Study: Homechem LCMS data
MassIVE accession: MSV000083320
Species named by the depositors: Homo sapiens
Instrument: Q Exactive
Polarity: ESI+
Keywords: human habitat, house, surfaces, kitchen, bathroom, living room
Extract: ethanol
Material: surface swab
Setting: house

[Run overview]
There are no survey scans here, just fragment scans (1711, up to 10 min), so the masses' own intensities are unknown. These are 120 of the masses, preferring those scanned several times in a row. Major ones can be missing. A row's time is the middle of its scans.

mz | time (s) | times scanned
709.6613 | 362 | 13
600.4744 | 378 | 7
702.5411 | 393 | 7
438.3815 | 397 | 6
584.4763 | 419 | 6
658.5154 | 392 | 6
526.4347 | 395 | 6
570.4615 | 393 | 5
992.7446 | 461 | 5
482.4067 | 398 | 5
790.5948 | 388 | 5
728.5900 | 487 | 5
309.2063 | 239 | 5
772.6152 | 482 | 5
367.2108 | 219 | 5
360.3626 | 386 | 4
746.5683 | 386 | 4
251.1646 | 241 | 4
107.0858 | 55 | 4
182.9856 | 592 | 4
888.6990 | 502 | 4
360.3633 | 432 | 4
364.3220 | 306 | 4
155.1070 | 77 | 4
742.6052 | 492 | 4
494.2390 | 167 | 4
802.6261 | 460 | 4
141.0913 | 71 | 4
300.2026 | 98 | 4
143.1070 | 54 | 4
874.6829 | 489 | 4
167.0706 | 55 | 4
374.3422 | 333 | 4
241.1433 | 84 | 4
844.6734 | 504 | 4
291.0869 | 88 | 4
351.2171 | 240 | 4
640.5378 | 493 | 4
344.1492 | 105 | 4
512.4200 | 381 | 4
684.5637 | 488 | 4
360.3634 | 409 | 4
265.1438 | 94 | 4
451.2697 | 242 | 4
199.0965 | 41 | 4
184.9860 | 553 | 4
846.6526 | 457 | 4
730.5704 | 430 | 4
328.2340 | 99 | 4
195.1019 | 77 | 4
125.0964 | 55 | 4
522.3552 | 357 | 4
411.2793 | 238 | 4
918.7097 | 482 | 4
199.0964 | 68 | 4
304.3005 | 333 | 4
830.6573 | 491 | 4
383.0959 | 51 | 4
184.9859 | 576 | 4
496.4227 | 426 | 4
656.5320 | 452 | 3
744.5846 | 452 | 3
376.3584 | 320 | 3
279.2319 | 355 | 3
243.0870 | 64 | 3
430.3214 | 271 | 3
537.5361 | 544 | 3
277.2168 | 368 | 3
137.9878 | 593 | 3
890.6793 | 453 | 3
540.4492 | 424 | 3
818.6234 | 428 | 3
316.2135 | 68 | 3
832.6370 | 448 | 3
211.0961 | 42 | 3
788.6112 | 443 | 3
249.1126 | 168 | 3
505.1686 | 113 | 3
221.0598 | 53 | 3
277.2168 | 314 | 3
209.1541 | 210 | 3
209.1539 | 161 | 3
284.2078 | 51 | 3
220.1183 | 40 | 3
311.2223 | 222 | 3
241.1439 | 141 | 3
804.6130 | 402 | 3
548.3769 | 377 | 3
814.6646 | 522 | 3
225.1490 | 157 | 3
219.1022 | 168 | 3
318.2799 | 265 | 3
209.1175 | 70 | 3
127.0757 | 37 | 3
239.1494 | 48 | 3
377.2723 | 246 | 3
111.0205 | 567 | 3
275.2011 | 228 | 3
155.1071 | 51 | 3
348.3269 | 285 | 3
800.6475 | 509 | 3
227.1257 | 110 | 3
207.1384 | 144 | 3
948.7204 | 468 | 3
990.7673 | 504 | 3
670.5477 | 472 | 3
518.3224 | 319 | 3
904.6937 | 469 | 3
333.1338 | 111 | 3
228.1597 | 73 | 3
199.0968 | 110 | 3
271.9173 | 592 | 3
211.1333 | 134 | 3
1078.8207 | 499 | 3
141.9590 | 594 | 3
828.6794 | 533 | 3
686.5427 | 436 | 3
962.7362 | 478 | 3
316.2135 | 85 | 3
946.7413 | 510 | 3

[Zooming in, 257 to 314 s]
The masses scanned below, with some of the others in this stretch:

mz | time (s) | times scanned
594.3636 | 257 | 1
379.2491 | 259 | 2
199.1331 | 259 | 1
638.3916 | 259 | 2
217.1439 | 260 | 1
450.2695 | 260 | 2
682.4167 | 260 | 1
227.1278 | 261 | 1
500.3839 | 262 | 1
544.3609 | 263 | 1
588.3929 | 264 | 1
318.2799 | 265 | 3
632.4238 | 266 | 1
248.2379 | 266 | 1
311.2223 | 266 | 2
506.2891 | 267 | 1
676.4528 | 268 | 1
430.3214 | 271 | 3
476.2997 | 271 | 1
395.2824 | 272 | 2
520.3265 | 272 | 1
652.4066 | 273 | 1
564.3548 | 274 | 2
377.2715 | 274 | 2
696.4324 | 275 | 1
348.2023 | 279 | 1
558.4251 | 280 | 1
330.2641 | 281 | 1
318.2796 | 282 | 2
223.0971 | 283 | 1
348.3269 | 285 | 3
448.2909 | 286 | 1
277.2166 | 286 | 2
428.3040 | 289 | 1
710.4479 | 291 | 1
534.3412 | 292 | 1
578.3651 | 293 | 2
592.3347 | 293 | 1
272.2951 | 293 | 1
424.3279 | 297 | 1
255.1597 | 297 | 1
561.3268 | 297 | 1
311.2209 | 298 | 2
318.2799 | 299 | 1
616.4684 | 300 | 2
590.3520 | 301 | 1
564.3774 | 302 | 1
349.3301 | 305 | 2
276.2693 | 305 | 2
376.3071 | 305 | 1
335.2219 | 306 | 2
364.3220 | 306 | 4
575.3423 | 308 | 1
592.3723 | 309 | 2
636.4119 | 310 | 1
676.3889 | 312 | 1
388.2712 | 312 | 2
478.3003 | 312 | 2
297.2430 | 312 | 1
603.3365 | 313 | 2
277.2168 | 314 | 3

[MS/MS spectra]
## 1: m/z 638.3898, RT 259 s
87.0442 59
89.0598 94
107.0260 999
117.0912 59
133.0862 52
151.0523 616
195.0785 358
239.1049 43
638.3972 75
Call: Fragments with one fitting formula: 133.0862 C6H13O3+, 117.0912 C6H13O2+, 89.0598 C4H9O2+, 87.0442 C4H7O2+. Formula: undetermined. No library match.

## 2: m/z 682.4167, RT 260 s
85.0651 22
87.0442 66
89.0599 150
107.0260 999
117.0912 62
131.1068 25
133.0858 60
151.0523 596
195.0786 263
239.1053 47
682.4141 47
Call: Fragments with one fitting formula: 133.0858 C6H13O3+, 117.0912 C6H13O2+, 89.0599 C4H9O2+, 87.0442 C4H7O2+. Formula: undetermined. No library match.

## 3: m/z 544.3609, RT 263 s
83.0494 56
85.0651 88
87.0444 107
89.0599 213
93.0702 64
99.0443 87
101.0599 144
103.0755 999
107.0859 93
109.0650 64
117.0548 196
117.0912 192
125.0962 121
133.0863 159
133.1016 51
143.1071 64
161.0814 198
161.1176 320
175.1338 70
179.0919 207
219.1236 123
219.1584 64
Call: Fragments with one fitting formula: 161.1176 C8H17O3+, 161.0814 C7H13O4+, 143.1071 C8H15O2+, 133.1016 C10H13+, 133.0863 C6H13O3+, 125.0962 C8H13O+, 117.0912 C6H13O2+, 117.0548 C5H9O3+, 109.0650 C7H9O+, 107.0859 C8H11+, 103.0755 C5H11O2+, 101.0599 C5H9O2+, 99.0443 C5H7O2+, 93.0702 C7H9+, 89.0599 C4H9O2+, 87.0444 C4H7O2+, 85.0651 C5H9O+, 83.0494 C5H7O+. Tentative formulas, best first: C27H50N3O8+ 0.18. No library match.

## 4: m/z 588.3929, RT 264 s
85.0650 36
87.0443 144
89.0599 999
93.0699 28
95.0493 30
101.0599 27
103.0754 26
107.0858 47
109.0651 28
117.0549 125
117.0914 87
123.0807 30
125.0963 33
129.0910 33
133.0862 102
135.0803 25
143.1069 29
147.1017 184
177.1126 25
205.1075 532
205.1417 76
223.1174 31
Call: Fragments with one fitting formula: 147.1017 C7H15O3+, 133.0862 C6H13O3+, 117.0914 C6H13O2+, 117.0549 C5H9O3+, 89.0599 C4H9O2+, 87.0443 C4H7O2+. Formula: undetermined. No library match.

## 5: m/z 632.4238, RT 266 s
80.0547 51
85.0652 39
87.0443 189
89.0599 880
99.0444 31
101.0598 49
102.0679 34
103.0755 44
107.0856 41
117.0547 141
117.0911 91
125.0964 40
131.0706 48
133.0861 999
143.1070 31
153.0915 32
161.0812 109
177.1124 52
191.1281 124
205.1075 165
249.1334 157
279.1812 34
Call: Best ion formula, uncertain: C29H62NO13+.
Peaks: 87.0443 = C4H7O2+ | 89.0599 = C4H9O2+ | 101.0598 = C5H9O2+ | 103.0755 = C5H11O2+ | 107.0856 = C8H11+ | 117.0547 = C5H9O3+ | 117.0911 = C6H13O2+ | 125.0964 = C8H13O+ | 131.0706 = C6H11O3+ | 133.0861 = C6H13O3+ | 161.0812 = C7H13O4+ | 177.1124 = C8H17O4+ | 191.1281 = C9H19O4+ | 205.1075 = C9H17O5+ | 249.1334 = C11H21O6+

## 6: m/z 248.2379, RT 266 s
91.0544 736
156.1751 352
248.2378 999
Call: [M]+ of C17H30N; best candidate, uncertain: Benzyl-dimethyl-octylammonium, CCCCCCCC[N+](C)(C)Cc1ccccc1.
Possible structures for C17H30N [M]+ (probability): 64% Benzyl-dimethyl-octylammonium, CCCCCCCC[N+](C)(C)Cc1ccccc1 | 36% not listed
Peaks: 91.0544 = C7H7+ | 156.1751 = C10H22N+ loss of C7H8 | 248.2378 = precursor

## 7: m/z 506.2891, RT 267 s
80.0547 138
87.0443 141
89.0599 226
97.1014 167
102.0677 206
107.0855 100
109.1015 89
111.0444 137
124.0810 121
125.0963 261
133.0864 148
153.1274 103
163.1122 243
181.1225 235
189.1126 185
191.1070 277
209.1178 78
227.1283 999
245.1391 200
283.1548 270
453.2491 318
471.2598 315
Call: Fragments with one fitting formula: 163.1122 C11H15O+, 153.1274 C10H17O+, 133.0864 C6H13O3+, 125.0963 C8H13O+, 111.0444 C6H7O2+, 109.1015 C8H13+, 107.0855 C8H11+, 97.1014 C7H13+, 89.0599 C4H9O2+, 87.0443 C4H7O2+. Formula: undetermined. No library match.

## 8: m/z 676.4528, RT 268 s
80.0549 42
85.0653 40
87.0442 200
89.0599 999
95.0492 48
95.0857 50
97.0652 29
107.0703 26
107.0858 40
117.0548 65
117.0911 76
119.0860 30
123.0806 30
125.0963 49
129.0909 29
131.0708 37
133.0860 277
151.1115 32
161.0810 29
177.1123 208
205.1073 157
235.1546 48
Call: Fragments with one fitting formula: 133.0860 C6H13O3+, 117.0911 C6H13O2+, 117.0548 C5H9O3+, 89.0599 C4H9O2+, 87.0442 C4H7O2+. Formula: undetermined. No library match.

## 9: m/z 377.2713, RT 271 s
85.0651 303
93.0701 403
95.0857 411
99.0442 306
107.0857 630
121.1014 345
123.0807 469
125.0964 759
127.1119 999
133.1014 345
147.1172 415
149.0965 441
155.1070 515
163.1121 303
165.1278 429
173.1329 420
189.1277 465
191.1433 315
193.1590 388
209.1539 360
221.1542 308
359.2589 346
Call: Fragments with one fitting formula: 173.1329 C13H17+, 165.1278 C11H17O+, 163.1121 C11H15O+, 155.1070 C9H15O2+, 149.0965 C10H13O+, 147.1172 C11H15+, 133.1014 C10H13+, 127.1119 C8H15O+, 125.0964 C8H13O+, 123.0807 C8H11O+, 121.1014 C9H13+, 107.0857 C8H11+, 99.0442 C5H7O2+, 95.0857 C7H11+, 93.0701 C7H9+, 85.0651 C5H9O+. Formula: undetermined. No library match.

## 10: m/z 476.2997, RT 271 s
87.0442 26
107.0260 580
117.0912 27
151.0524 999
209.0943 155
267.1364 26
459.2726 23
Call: Tentative formulas, best first: C22H47KNO7+ 0.14. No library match.

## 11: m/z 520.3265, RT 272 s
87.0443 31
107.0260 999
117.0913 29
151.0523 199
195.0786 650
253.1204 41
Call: Tentative formulas, best first: C22H51NO10P+ 0.09. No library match.

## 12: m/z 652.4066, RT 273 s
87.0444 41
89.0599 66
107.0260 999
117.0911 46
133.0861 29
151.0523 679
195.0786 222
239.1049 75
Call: Best ion formula, uncertain: C35H58NO10+. This spectrum alone may not be enough to confirm it. Some main peaks are unassigned, so the spectrum may be mixed.

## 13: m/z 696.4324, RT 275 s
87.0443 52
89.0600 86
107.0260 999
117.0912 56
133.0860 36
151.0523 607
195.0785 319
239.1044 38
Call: Fragments with one fitting formula: 117.0912 C6H13O2+, 89.0600 C4H9O2+, 87.0443 C4H7O2+. Formula: undetermined. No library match.

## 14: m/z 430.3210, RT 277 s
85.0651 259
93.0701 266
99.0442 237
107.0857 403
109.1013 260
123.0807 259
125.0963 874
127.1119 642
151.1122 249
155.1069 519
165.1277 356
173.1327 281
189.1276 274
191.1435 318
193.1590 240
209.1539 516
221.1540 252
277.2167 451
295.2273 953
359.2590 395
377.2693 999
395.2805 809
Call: Fragments with one fitting formula: 173.1327 C13H17+, 165.1277 C11H17O+, 155.1069 C9H15O2+, 151.1122 C10H15O+, 127.1119 C8H15O+, 125.0963 C8H13O+, 123.0807 C8H11O+, 109.1013 C8H13+, 107.0857 C8H11+, 99.0442 C5H7O2+, 93.0701 C7H9+, 85.0651 C5H9O+. Formula: undetermined. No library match.

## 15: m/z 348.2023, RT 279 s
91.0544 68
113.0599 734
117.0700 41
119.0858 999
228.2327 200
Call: Best ion formula, uncertain: C16H30NO7+.
Peaks: 91.0544 = C7H7+ | 113.0599 = C6H9O2+ | 117.0700 = C9H9+ | 119.0858 = C9H11+

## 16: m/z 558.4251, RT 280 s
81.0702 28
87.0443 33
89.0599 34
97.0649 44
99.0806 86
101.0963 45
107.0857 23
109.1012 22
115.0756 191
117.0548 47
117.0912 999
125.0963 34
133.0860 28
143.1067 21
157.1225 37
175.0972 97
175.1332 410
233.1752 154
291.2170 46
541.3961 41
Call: [M+NH4]+ of C27H56O10; best candidate, uncertain: PPG (9), CC(O)COC(C)COC(C)COC(C)COC(C)COC(C)COC(C)COC(C)COC(C)CO.
Possible structures for C27H56O10 [M+NH4]+ (probability): 66% PPG (9), CC(O)COC(C)COC(C)COC(C)COC(C)COC(C)COC(C)COC(C)COC(C)CO | 34% not listed
Peaks: 97.0649 = C6H9O+ | 99.0806 = C6H11O+ | 101.0963 = C6H13O+ | 115.0756 = C6H11O2+ | 117.0548 = C5H9O3+ | 117.0912 = C6H13O2+ | 175.0972 = C8H15O4+ | 175.1332 = C9H19O3+ | 233.1752 = C12H25O4+ | 291.2170 = C15H31O5+ | 541.3961 = C27H57O10+ loss of NH3

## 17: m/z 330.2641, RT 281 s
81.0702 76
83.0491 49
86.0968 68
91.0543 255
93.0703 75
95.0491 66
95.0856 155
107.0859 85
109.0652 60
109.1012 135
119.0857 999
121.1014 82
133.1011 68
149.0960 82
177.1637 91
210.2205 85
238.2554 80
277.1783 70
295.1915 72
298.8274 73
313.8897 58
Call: Ion C18H36NO4+, likely [M+NH4]+ of C18H32O4; structure open.
Peaks: 81.0702 = C6H9+ | 83.0491 = C5H7O+ | 91.0543 = C7H7+ | 93.0703 = C7H9+ | 95.0491 = C6H7O+ | 95.0856 = C7H11+ | 107.0859 = C8H11+ | 109.0652 = C7H9O+ | 109.1012 = C8H13+ | 119.0857 = C9H11+ | 121.1014 = C9H13+ | 133.1011 = C10H13+ | 149.0960 = C10H13O+ | 177.1637 = C13H21+

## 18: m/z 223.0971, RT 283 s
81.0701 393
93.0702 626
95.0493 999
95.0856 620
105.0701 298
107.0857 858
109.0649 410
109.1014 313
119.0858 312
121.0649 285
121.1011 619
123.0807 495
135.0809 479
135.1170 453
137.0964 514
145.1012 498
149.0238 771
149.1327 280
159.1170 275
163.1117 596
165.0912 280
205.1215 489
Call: Ion C12H15O4+, likely [M+H]+ of C12H14O4; structure open.
Peaks: 81.0701 = C6H9+ | 93.0702 = C7H9+ | 95.0493 = C6H7O+ | 95.0856 = C7H11+ | 105.0701 = C8H9+ | 107.0857 = C8H11+ | 109.0649 = C7H9O+ | 109.1014 = C8H13+ | 119.0858 = C9H11+ | 121.0649 = C8H9O+ | 121.1011 = C9H13+ | 123.0807 = C8H11O+ | 135.0809 = C9H11O+ loss of C3H4O3 | 135.1170 = C10H15+ loss of C2O4 | 137.0964 = C9H13O+ loss of C3H2O3 | 145.1012 = C11H13+ loss of CH2O4 | 149.0238 = C8H5O3+ loss of C4H10O | 165.0912 = C10H13O2+ loss of C2H2O2

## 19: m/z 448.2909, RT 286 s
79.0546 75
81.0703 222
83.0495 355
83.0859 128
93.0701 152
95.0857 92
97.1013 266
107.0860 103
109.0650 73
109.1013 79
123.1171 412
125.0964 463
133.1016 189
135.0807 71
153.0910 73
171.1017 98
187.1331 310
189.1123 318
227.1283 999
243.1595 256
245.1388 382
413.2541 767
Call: Best ion formula, uncertain: C22H42NO8+.
Peaks: 79.0546 = C6H7+ | 81.0703 = C6H9+ | 83.0495 = C5H7O+ | 83.0859 = C6H11+ | 93.0701 = C7H9+ | 95.0857 = C7H11+ | 97.1013 = C7H13+ | 107.0860 = C8H11+ | 109.0650 = C7H9O+ | 109.1013 = C8H13+ | 123.1171 = C9H15+ | 125.0964 = C8H13O+ | 133.1016 = C10H13+ | 135.0807 = C9H11O+ | 153.0910 = C9H13O2+ | 171.1017 = C9H15O3+ | 187.1331 = C10H19O3+ | 189.1123 = C9H17O4+ | 227.1283 = C12H19O4+ | 243.1595 = C13H23O4+ | 245.1388 = C12H21O5+ | 413.2541 = C22H37O7+ loss of H2O + NH3

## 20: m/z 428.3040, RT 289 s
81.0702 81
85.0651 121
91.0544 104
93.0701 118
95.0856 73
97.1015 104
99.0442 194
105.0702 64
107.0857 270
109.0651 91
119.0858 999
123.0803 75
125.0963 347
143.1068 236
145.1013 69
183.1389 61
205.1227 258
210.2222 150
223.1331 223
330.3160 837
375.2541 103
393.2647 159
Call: Fragments with one fitting formula: 145.1013 C11H13+, 143.1068 C8H15O2+, 125.0963 C8H13O+, 123.0803 C8H11O+, 119.0858 C9H11+, 109.0651 C7H9O+, 107.0857 C8H11+, 105.0702 C8H9+, 99.0442 C5H7O2+, 97.1015 C7H13+, 95.0856 C7H11+, 93.0701 C7H9+, 91.0544 C7H7+, 85.0651 C5H9O+, 81.0702 C6H9+. Formula: undetermined. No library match.

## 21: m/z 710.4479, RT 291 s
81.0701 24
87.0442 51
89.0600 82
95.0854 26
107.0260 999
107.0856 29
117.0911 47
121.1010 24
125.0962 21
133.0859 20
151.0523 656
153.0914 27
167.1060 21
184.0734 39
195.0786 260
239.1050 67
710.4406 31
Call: Fragments with one fitting formula: 89.0600 C4H9O2+, 87.0442 C4H7O2+. Formula: undetermined. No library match.

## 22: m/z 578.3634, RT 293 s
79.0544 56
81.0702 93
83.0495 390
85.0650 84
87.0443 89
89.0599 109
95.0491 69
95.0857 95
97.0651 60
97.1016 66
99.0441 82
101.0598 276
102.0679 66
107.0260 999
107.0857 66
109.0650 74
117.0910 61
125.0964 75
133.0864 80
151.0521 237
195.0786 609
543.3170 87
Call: Fragments with one fitting formula: 133.0864 C6H13O3+, 125.0964 C8H13O+, 117.0910 C6H13O2+, 109.0650 C7H9O+, 107.0857 C8H11+, 101.0598 C5H9O2+, 99.0441 C5H7O2+, 97.1016 C7H13+, 97.0651 C6H9O+, 95.0857 C7H11+, 95.0491 C6H7O+, 89.0599 C4H9O2+, 87.0443 C4H7O2+, 85.0650 C5H9O+, 83.0495 C5H7O+, 81.0702 C6H9+, 79.0544 C6H7+. Tentative formulas, best first: C32H53NO6P+ 0.09. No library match.

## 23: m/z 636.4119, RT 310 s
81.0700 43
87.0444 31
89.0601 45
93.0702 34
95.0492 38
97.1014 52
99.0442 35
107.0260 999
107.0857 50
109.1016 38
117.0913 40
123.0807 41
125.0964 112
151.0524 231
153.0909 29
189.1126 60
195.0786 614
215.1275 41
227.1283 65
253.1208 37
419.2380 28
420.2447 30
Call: Fragments with one fitting formula: 125.0964 C8H13O+, 97.1014 C7H13+. Formula: undetermined. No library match.

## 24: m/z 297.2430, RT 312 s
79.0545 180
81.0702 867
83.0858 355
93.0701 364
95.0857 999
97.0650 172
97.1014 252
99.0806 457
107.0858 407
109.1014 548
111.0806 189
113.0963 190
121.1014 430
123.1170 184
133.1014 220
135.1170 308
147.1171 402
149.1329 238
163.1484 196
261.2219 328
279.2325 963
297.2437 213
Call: Ion formula C18H33O3+; adduct and structure open.
Peaks: 79.0545 = C6H7+ | 81.0702 = C6H9+ | 83.0858 = C6H11+ | 93.0701 = C7H9+ | 95.0857 = C7H11+ | 97.0650 = C6H9O+ | 97.1014 = C7H13+ | 99.0806 = C6H11O+ | 107.0858 = C8H11+ | 109.1014 = C8H13+ | 111.0806 = C7H11O+ | 113.0963 = C7H13O+ | 121.1014 = C9H13+ | 123.1170 = C9H15+ | 133.1014 = C10H13+ | 135.1170 = C10H15+ | 147.1171 = C11H15+ | 149.1329 = C11H17+ | 163.1484 = C12H19+ | 261.2219 = C18H29O+ loss of 2 H2O | 279.2325 = C18H31O2+ loss of H2O | 297.2437 = precursor

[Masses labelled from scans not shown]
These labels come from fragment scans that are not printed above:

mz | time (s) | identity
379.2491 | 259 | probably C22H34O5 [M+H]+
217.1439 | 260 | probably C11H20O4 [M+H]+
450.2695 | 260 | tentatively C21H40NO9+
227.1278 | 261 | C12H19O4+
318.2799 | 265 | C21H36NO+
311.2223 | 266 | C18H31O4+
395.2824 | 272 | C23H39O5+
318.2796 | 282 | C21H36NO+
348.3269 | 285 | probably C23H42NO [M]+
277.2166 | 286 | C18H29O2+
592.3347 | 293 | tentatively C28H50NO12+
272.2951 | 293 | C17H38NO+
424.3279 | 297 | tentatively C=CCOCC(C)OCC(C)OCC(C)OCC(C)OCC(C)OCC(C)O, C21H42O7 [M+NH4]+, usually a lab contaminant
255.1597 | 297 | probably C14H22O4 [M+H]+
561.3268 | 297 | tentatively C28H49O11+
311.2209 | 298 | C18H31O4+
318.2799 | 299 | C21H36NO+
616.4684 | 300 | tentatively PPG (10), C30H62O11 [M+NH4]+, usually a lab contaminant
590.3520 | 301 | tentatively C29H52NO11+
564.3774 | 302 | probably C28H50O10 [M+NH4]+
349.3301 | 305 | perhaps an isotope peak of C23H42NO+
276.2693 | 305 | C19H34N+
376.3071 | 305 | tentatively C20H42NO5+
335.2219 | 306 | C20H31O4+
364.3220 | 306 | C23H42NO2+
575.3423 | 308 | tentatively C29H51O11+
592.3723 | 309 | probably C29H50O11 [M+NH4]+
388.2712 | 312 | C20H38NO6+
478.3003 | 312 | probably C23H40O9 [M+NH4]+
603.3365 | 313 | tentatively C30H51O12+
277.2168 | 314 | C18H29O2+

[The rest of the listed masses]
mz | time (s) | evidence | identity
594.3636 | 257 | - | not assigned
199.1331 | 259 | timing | probably [M+H-H2O]+ of the molecule that gives 217.1439 (C11H20O4)
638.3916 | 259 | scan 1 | not assigned
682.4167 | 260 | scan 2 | not assigned
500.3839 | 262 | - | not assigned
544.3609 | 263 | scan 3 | not assigned
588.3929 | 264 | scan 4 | not assigned
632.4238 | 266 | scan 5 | tentatively C29H62NO13+
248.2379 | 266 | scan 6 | tentatively Benzyl-dimethyl-octylammonium, C17H30N [M]+, usually a lab contaminant
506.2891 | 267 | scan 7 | not assigned
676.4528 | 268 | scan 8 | not assigned
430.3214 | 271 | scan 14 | not assigned
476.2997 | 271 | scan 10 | not assigned
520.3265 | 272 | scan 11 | not assigned
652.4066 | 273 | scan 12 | tentatively C35H58NO10+ (the spectrum may be mixed)
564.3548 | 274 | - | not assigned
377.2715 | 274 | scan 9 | not assigned
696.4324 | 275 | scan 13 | not assigned
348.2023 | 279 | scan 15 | tentatively C16H30NO7+
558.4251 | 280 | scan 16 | tentatively PPG (9), C27H56O10 [M+NH4]+, usually a lab contaminant
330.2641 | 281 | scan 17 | probably C18H32O4 [M+NH4]+
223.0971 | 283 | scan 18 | probably C12H14O4 [M+H]+
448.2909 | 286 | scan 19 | tentatively C22H42NO8+
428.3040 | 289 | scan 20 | not assigned
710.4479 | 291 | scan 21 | not assigned
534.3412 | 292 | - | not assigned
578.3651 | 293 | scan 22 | not assigned
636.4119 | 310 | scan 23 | not assigned
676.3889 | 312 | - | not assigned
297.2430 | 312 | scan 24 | C18H33O3+

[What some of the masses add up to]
- At 260 s, 2 masses probably come from one molecule, C11H20O4: 217.1439 [M+H]+ and 199.1331 [M+H-H2O]+.